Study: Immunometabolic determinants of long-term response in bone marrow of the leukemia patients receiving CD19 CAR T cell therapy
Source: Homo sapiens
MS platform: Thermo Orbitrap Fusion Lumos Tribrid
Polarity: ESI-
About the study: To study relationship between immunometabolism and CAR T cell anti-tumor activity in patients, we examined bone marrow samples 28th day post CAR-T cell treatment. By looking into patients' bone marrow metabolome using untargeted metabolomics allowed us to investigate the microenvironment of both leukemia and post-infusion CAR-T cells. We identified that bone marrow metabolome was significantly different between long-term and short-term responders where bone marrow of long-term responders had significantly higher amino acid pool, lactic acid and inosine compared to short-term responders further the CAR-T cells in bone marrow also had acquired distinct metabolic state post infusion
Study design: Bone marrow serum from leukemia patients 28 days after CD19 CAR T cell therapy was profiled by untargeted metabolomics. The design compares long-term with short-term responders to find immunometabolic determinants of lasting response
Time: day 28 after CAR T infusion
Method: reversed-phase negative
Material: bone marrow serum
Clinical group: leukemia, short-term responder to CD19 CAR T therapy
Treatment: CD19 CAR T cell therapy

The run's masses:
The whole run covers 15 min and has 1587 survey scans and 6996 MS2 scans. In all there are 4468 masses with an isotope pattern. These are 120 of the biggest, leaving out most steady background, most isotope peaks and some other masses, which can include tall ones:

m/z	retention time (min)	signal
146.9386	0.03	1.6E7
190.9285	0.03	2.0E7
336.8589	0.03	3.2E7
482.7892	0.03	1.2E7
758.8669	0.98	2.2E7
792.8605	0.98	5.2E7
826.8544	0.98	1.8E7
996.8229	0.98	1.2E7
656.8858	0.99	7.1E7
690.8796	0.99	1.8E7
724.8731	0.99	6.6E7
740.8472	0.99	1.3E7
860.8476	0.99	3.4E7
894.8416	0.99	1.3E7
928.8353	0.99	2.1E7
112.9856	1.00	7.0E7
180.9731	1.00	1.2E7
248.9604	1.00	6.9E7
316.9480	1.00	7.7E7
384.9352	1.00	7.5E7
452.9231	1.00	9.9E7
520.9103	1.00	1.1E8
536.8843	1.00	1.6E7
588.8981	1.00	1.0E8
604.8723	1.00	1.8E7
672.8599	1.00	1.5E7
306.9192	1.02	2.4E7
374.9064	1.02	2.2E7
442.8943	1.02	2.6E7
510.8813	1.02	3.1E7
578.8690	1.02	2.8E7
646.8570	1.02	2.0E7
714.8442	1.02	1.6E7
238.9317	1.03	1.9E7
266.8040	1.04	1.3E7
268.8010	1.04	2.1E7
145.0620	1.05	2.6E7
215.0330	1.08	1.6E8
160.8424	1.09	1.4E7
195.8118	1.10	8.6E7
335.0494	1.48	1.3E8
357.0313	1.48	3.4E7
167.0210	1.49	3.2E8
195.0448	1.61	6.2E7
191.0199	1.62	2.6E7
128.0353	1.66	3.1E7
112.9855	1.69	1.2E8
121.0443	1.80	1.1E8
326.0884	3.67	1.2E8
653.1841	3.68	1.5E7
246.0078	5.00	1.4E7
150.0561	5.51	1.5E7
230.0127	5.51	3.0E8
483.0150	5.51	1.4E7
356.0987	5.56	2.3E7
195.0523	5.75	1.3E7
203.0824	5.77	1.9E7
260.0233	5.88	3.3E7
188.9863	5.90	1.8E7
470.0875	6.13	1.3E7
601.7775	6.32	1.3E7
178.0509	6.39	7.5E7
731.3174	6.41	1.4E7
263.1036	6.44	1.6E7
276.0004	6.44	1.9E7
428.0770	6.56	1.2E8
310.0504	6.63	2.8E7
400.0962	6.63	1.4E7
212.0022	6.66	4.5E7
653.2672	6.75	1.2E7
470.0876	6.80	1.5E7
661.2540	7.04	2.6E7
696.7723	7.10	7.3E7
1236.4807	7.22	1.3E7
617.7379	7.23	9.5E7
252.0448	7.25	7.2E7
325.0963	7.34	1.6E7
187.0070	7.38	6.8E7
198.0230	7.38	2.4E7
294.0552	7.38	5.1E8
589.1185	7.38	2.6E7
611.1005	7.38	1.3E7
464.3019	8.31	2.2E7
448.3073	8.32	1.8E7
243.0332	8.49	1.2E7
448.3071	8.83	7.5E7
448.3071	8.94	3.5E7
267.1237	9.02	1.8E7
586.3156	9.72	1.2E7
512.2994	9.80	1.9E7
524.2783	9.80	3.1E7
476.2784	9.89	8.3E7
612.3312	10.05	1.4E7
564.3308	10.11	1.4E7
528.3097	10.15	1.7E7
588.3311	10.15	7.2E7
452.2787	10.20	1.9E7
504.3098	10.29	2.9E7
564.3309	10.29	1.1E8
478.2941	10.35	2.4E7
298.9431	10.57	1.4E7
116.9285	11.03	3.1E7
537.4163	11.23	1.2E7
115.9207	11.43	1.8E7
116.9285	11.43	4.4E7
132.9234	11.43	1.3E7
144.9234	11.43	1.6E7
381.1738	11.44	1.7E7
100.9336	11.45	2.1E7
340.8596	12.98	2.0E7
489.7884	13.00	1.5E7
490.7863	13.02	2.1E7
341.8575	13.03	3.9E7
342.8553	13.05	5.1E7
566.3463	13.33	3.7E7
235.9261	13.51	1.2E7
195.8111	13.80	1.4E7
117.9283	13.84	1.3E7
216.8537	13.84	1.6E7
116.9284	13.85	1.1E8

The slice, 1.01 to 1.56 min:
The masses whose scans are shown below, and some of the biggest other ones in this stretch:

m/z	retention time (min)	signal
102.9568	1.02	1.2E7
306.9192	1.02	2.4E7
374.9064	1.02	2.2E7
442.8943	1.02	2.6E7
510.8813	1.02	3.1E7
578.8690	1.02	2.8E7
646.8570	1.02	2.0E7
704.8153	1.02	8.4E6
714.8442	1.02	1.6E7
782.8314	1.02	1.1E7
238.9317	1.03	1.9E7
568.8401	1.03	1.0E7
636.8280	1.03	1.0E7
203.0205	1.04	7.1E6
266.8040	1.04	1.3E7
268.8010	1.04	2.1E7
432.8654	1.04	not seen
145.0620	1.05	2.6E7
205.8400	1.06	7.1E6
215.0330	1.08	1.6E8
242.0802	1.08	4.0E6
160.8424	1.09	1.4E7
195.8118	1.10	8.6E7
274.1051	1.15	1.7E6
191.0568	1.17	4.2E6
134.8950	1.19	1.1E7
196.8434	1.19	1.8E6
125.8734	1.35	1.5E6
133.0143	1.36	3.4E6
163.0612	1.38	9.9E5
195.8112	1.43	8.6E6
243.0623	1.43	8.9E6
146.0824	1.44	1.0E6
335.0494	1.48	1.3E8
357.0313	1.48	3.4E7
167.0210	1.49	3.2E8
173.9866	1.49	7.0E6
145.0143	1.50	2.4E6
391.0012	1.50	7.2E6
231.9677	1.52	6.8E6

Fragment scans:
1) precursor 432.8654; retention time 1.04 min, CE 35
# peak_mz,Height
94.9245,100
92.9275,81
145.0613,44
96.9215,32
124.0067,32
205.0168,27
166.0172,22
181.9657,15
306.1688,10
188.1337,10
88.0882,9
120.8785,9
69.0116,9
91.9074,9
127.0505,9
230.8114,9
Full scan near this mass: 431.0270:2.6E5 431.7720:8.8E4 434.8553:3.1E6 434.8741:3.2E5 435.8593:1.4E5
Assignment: Unknown.

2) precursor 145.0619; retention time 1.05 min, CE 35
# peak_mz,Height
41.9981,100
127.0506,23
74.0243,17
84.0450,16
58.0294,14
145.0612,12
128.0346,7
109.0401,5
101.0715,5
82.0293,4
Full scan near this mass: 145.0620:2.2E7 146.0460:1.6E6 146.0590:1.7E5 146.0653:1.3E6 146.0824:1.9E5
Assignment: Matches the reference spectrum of Glutamine. Formula C5H10N2O3, ion [M-H]-, structure O=C(O)C(N)CCC(=N)O. Belongs to Carboxylic acids and derivatives.
Peaks: 145.0612 C5H9N2O3- (precursor); 128.0346 C5H6NO3- (loss of NH3); 127.0506 C5H7N2O2- (loss of H2O); 109.0401 C5H5N2O- (loss of 2 H2O); 101.0715 C4H9N2O- (loss of CO2); 84.0450 C4H6NO- (loss of CH3NO2); 82.0293 C4H4NO- (loss of CH5NO2); 74.0243 C2H4NO2- glycinate; 58.0294 C2H4NO- (loss of C3H5NO2); 41.9981 CNO-

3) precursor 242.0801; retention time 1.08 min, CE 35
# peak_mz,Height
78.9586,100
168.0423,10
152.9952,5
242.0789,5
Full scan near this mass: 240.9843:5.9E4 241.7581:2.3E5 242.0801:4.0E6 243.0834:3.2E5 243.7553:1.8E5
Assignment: The ion is C7H17NO6P-. Estimated probability 1.00. Likely class: Organic phosphoric acids and derivatives.
Peaks: 242.0789 C7H17NO6P- (precursor); 168.0423 C4H11NO4P- (loss of C3H6O2); 152.9952 C3H6O5P- (loss of C4H11NO); 78.9586 O3P-

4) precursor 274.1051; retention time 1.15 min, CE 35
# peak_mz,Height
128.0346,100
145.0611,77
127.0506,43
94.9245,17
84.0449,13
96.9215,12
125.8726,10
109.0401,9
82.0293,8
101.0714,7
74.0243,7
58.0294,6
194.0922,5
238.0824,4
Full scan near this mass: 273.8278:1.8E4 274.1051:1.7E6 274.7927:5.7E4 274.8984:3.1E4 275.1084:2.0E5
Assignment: The ion is C10H16N3O6-. Estimated probability 1.00. Likely class: Carboxylic acids and derivatives.
Peaks: 194.0922 C9H12N3O2- (loss of CH4O4); 145.0611 C5H9N2O3-; 128.0346 C5H6NO3-; 127.0506 C5H7N2O2-; 109.0401 C5H5N2O-; 101.0714 C4H9N2O-; 84.0449 C4H6NO-; 82.0293 C4H4NO-; 74.0243 C2H4NO2-; 58.0294 C2H4NO-

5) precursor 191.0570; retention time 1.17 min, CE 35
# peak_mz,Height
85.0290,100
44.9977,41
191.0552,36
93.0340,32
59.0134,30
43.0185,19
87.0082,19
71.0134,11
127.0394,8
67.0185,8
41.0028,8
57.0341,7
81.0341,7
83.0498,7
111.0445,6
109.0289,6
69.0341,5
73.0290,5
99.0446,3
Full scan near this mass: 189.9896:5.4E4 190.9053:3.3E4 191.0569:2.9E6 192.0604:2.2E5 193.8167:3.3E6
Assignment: [M-H]- of C7H12O6; probably Quinic acid, O=C(O)C1(O)CC(O)C(O)C(O)C1 or a near isomer. Estimated probability 0.73. Likely class: Organooxygen compounds.
Peaks: 191.0552 C7H11O6- (precursor); 127.0394 C6H7O3- (loss of CH2O2 + H2O); 111.0445 C6H7O2- (loss of CH4O4); 109.0289 C6H5O2-; 93.0340 C6H5O-; 87.0082 C3H3O3-; 85.0290 C4H5O2-; 83.0498 C5H7O-; 81.0341 C5H5O-; 73.0290 C3H5O2-; 71.0134 C3H3O2-; 69.0341 C4H5O-; 67.0185 C4H3O-; 59.0134 C2H3O2-; 57.0341 C3H5O-; 44.9977 CHO2-; 43.0185 C2H3O-; 41.0028 C2HO-
Possible structures for C7H12O6 [M-H]- (probability): Quinic acid, O=C(O)C1(O)CC(O)C(O)C(O)C1: 0.38; 1,2,4,5-tetrahydroxycyclohexane-1-carboxylic acid, O=C(O)C1(O)CC(O)C(O)CC1O: 0.03; something else: 0.59

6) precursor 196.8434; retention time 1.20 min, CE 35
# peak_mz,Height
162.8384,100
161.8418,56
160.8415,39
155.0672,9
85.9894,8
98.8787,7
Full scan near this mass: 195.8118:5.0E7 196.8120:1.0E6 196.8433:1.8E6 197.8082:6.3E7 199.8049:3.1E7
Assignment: Likely inorganic or metal-containing ion. Estimated probability 0.65.

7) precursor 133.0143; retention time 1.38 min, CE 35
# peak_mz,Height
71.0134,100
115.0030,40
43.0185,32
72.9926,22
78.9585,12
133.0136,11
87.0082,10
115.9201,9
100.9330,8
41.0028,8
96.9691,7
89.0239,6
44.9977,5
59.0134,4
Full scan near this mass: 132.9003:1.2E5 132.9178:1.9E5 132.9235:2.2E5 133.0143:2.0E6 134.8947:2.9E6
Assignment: Level 2: Malic acid | C4H6O5 | [M-H]- | O=C(O)CC(O)C(=O)O. (Hydroxy acids and derivatives).
Peaks: 133.0136 C4H5O5- (precursor); 115.0030 C4H3O4- (loss of H2O); 89.0239 C3H5O3- (loss of CO2); 87.0082 C3H3O3- (loss of CH2O2); 72.9926 C2HO3- (loss of C2H4O2); 71.0134 C3H3O2- (loss of CH2O3); 59.0134 C2H3O2- acetate or sugar cross-ring ion; 44.9977 CHO2- (loss of C3H4O3); 43.0185 C2H3O- (loss of C2H2O4); 41.0028 C2HO- (loss of C2H4O4)

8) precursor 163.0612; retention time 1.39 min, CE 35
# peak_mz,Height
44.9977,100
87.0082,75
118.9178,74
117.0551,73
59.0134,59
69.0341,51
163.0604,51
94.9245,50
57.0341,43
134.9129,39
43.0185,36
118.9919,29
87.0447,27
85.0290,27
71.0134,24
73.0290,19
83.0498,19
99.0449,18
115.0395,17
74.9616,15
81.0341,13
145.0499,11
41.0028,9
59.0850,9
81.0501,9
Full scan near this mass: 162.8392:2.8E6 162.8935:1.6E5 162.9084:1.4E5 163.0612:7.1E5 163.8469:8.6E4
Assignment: The ion is C6H11O5-. Estimated probability 0.98.
Peaks: 163.0604 C6H11O5- (precursor); 145.0499 C6H9O4- (loss of H2O); 117.0551 C5H9O3- (loss of CH2O2); 115.0395 C5H7O3- (loss of CH4O2); 99.0449 C5H7O2- (loss of CH2O2 + H2O); 87.0447 C4H7O2- (loss of C2H4O3); 87.0082 C3H3O3- (loss of C3H8O2); 85.0290 C4H5O2- (loss of C2H6O3); 83.0498 C5H7O- (loss of CH4O4); 81.0341 C5H5O-; 73.0290 C3H5O2- (loss of C3H6O3); 71.0134 C3H3O2- (loss of C3H8O3); 69.0341 C4H5O- (loss of C2H6O4); 59.0134 C2H3O2-; 57.0341 C3H5O-; 44.9977 CHO2-; 43.0185 C2H3O-; 41.0028 C2HO-

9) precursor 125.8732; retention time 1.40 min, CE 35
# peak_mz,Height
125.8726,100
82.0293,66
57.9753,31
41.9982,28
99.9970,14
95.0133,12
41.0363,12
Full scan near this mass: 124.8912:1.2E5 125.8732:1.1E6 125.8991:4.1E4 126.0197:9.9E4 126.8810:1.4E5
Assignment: No confident match or formula.

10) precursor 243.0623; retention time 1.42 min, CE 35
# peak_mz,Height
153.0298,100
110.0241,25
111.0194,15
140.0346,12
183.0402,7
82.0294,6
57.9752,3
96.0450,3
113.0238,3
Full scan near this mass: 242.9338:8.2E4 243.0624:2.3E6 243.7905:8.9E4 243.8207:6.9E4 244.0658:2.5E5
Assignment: [M-H]-, C9H12N2O6, O=c1[nH]cc(C2OC(CO)C(O)C2O)c(=O)[nH]1, Pseudouridine [level 2]. Compound class: Nucleoside and nucleotide analogues.
Peaks: 183.0402 C7H7N2O4- (loss of C2H4O2); 153.0298 C6H5N2O3- (loss of C3H6O3); 140.0346 C6H6NO3-; 111.0194 C4H3N2O2- (*c1c[nH]c(=O)[nH]c1=O); 110.0241 C5H4NO2-; 96.0450 C5H6NO-; 82.0294 C4H4NO-

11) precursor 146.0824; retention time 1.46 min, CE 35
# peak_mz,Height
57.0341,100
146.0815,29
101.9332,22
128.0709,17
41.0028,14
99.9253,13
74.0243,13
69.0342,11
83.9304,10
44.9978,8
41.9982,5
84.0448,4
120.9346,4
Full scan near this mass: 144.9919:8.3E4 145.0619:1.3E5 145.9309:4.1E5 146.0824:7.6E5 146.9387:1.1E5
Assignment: Likely formula C6H13NO3 ([M-H]-, ion C6H12NO3-). Estimated probability 0.95.
Peaks: 146.0815 C6H12NO3- (precursor); 128.0709 C6H10NO2- (loss of H2O); 84.0448 C4H6NO- (loss of C2H6O2); 74.0243 C2H4NO2- (loss of C4H8O); 69.0342 C4H5O- (loss of C2H7NO2); 57.0341 C3H5O- (loss of C3H7NO2); 44.9978 CHO2-; 41.9982 CNO-; 41.0028 C2HO-
Possible structures for C6H13NO3 [M-H]- (probability): 4-hydroxy-leucine, CC(C)(O)CC(N)C(=O)O: 0.14; 2-amino-4-hydroxyhexanoic acid, CCC(O)CC(N)C(=O)O: 0.06; something else: 0.80

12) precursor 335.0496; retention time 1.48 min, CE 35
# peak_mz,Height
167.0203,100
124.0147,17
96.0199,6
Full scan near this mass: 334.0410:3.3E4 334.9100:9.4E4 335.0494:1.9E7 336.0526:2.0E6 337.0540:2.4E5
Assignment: The ion is C10H7N8O6-. Estimated probability 0.95.
Peaks: 167.0203 C5H3N4O3-; 124.0147 C4H2N3O2-; 96.0199 C3H2N3O-

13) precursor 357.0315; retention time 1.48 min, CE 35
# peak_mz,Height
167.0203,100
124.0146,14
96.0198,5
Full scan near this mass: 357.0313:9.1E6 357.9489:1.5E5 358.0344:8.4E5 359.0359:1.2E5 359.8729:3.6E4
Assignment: The ion is C10H6N8NaO6-. Another ion of the same compound would help confirm this. Estimated probability 0.96.
Peaks: 167.0203 C5H3N4O3-; 124.0146 C4H2N3O2-; 96.0198 C3H2N3O-

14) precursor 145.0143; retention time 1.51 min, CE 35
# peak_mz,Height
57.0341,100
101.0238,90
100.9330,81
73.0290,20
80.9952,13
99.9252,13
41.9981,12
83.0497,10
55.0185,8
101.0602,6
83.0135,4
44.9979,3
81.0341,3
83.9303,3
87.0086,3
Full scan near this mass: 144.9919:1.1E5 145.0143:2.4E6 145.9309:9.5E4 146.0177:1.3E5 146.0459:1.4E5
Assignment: Likely formula C5H6O5 ([M-H]-, ion C5H5O5-). Estimated probability 0.96.
Peaks: 101.0238 C4H5O3- (loss of CO2); 83.0135 C4H3O2- (loss of CH2O3); 73.0290 C3H5O2- (loss of C2O3); 57.0341 C3H5O- (loss of C2O4); 55.0185 C3H3O- (loss of C2H2O4)
Possible structures for C5H6O5 [M-H]- (probability): Alpha-ketoglutaric acid, O=C(O)CCC(=O)C(=O)O: 0.49; 2-formyl-2-methylpropanedioic acid, CC(C=O)(C(=O)O)C(=O)O: 0.03; something else: 0.48

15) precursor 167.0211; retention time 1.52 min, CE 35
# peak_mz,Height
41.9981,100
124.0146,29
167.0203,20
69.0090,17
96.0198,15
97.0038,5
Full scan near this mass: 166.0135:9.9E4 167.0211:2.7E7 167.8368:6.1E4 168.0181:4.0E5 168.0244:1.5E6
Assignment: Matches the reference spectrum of Uric acid. Formula C5H4N4O3, ion [M-H]-, structure Oc1nc(O)c2nc(O)[nH]c2n1. Class: Imidazopyrimidines.
Peaks: 167.0203 C5H3N4O3- (precursor); 124.0146 C4H2N3O2- (loss of HNCO); 97.0038 C3HN2O2- (loss of C2H2N2O); 96.0198 C3H2N3O- (loss of C2HNO2); 69.0090 C2HN2O- (loss of C3H2N2O2); 41.9981 CNO-

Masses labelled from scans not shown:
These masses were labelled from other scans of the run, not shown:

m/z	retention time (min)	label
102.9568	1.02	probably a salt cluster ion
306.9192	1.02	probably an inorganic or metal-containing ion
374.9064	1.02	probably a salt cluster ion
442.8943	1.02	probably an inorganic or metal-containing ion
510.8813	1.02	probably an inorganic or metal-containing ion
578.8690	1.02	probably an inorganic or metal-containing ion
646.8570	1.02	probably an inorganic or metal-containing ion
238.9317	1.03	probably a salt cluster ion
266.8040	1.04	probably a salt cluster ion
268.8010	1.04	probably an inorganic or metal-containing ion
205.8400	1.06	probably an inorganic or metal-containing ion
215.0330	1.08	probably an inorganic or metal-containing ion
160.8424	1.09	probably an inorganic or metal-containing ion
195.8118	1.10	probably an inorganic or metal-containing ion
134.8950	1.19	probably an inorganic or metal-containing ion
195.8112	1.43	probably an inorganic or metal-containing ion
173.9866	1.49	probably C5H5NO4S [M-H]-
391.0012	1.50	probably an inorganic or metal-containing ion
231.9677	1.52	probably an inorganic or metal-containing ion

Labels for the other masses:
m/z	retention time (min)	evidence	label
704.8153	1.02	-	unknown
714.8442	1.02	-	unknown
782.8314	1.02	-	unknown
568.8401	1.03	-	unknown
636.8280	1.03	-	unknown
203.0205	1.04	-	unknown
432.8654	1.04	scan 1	unknown
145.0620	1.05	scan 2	putatively Glutamine, C5H10N2O3 [M-H]-
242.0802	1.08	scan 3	C7H17NO6P-
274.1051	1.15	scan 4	C10H16N3O6-
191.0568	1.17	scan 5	likely Quinic acid or an isomer, C7H12O6 [M-H]-
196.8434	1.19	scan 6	probably an inorganic or metal-containing ion
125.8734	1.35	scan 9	unknown
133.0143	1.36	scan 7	putatively Malic acid, C4H6O5 [M-H]-
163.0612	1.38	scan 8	C6H11O5-
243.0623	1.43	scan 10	putatively Pseudouridine, C9H12N2O6 [M-H]-
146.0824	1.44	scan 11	probably C6H13NO3 [M-H]-
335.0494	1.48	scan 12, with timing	probably [2M-H]- of the molecule that gives 167.0210 (putatively Uric acid)
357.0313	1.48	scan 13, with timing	probably [2M+Na-2H]- of the molecule that gives 167.0210 (putatively Uric acid)
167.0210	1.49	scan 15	putatively Uric acid, C5H4N4O3 [M-H]-
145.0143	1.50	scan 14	probably C5H6O5 [M-H]-

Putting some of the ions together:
- At 1.49 min, 3 masses probably come from one molecule, putatively Uric acid (C5H4N4O3): 167.0210 [M-H]-, 335.0494 [2M-H]- and 357.0313 [2M+Na-2H]-.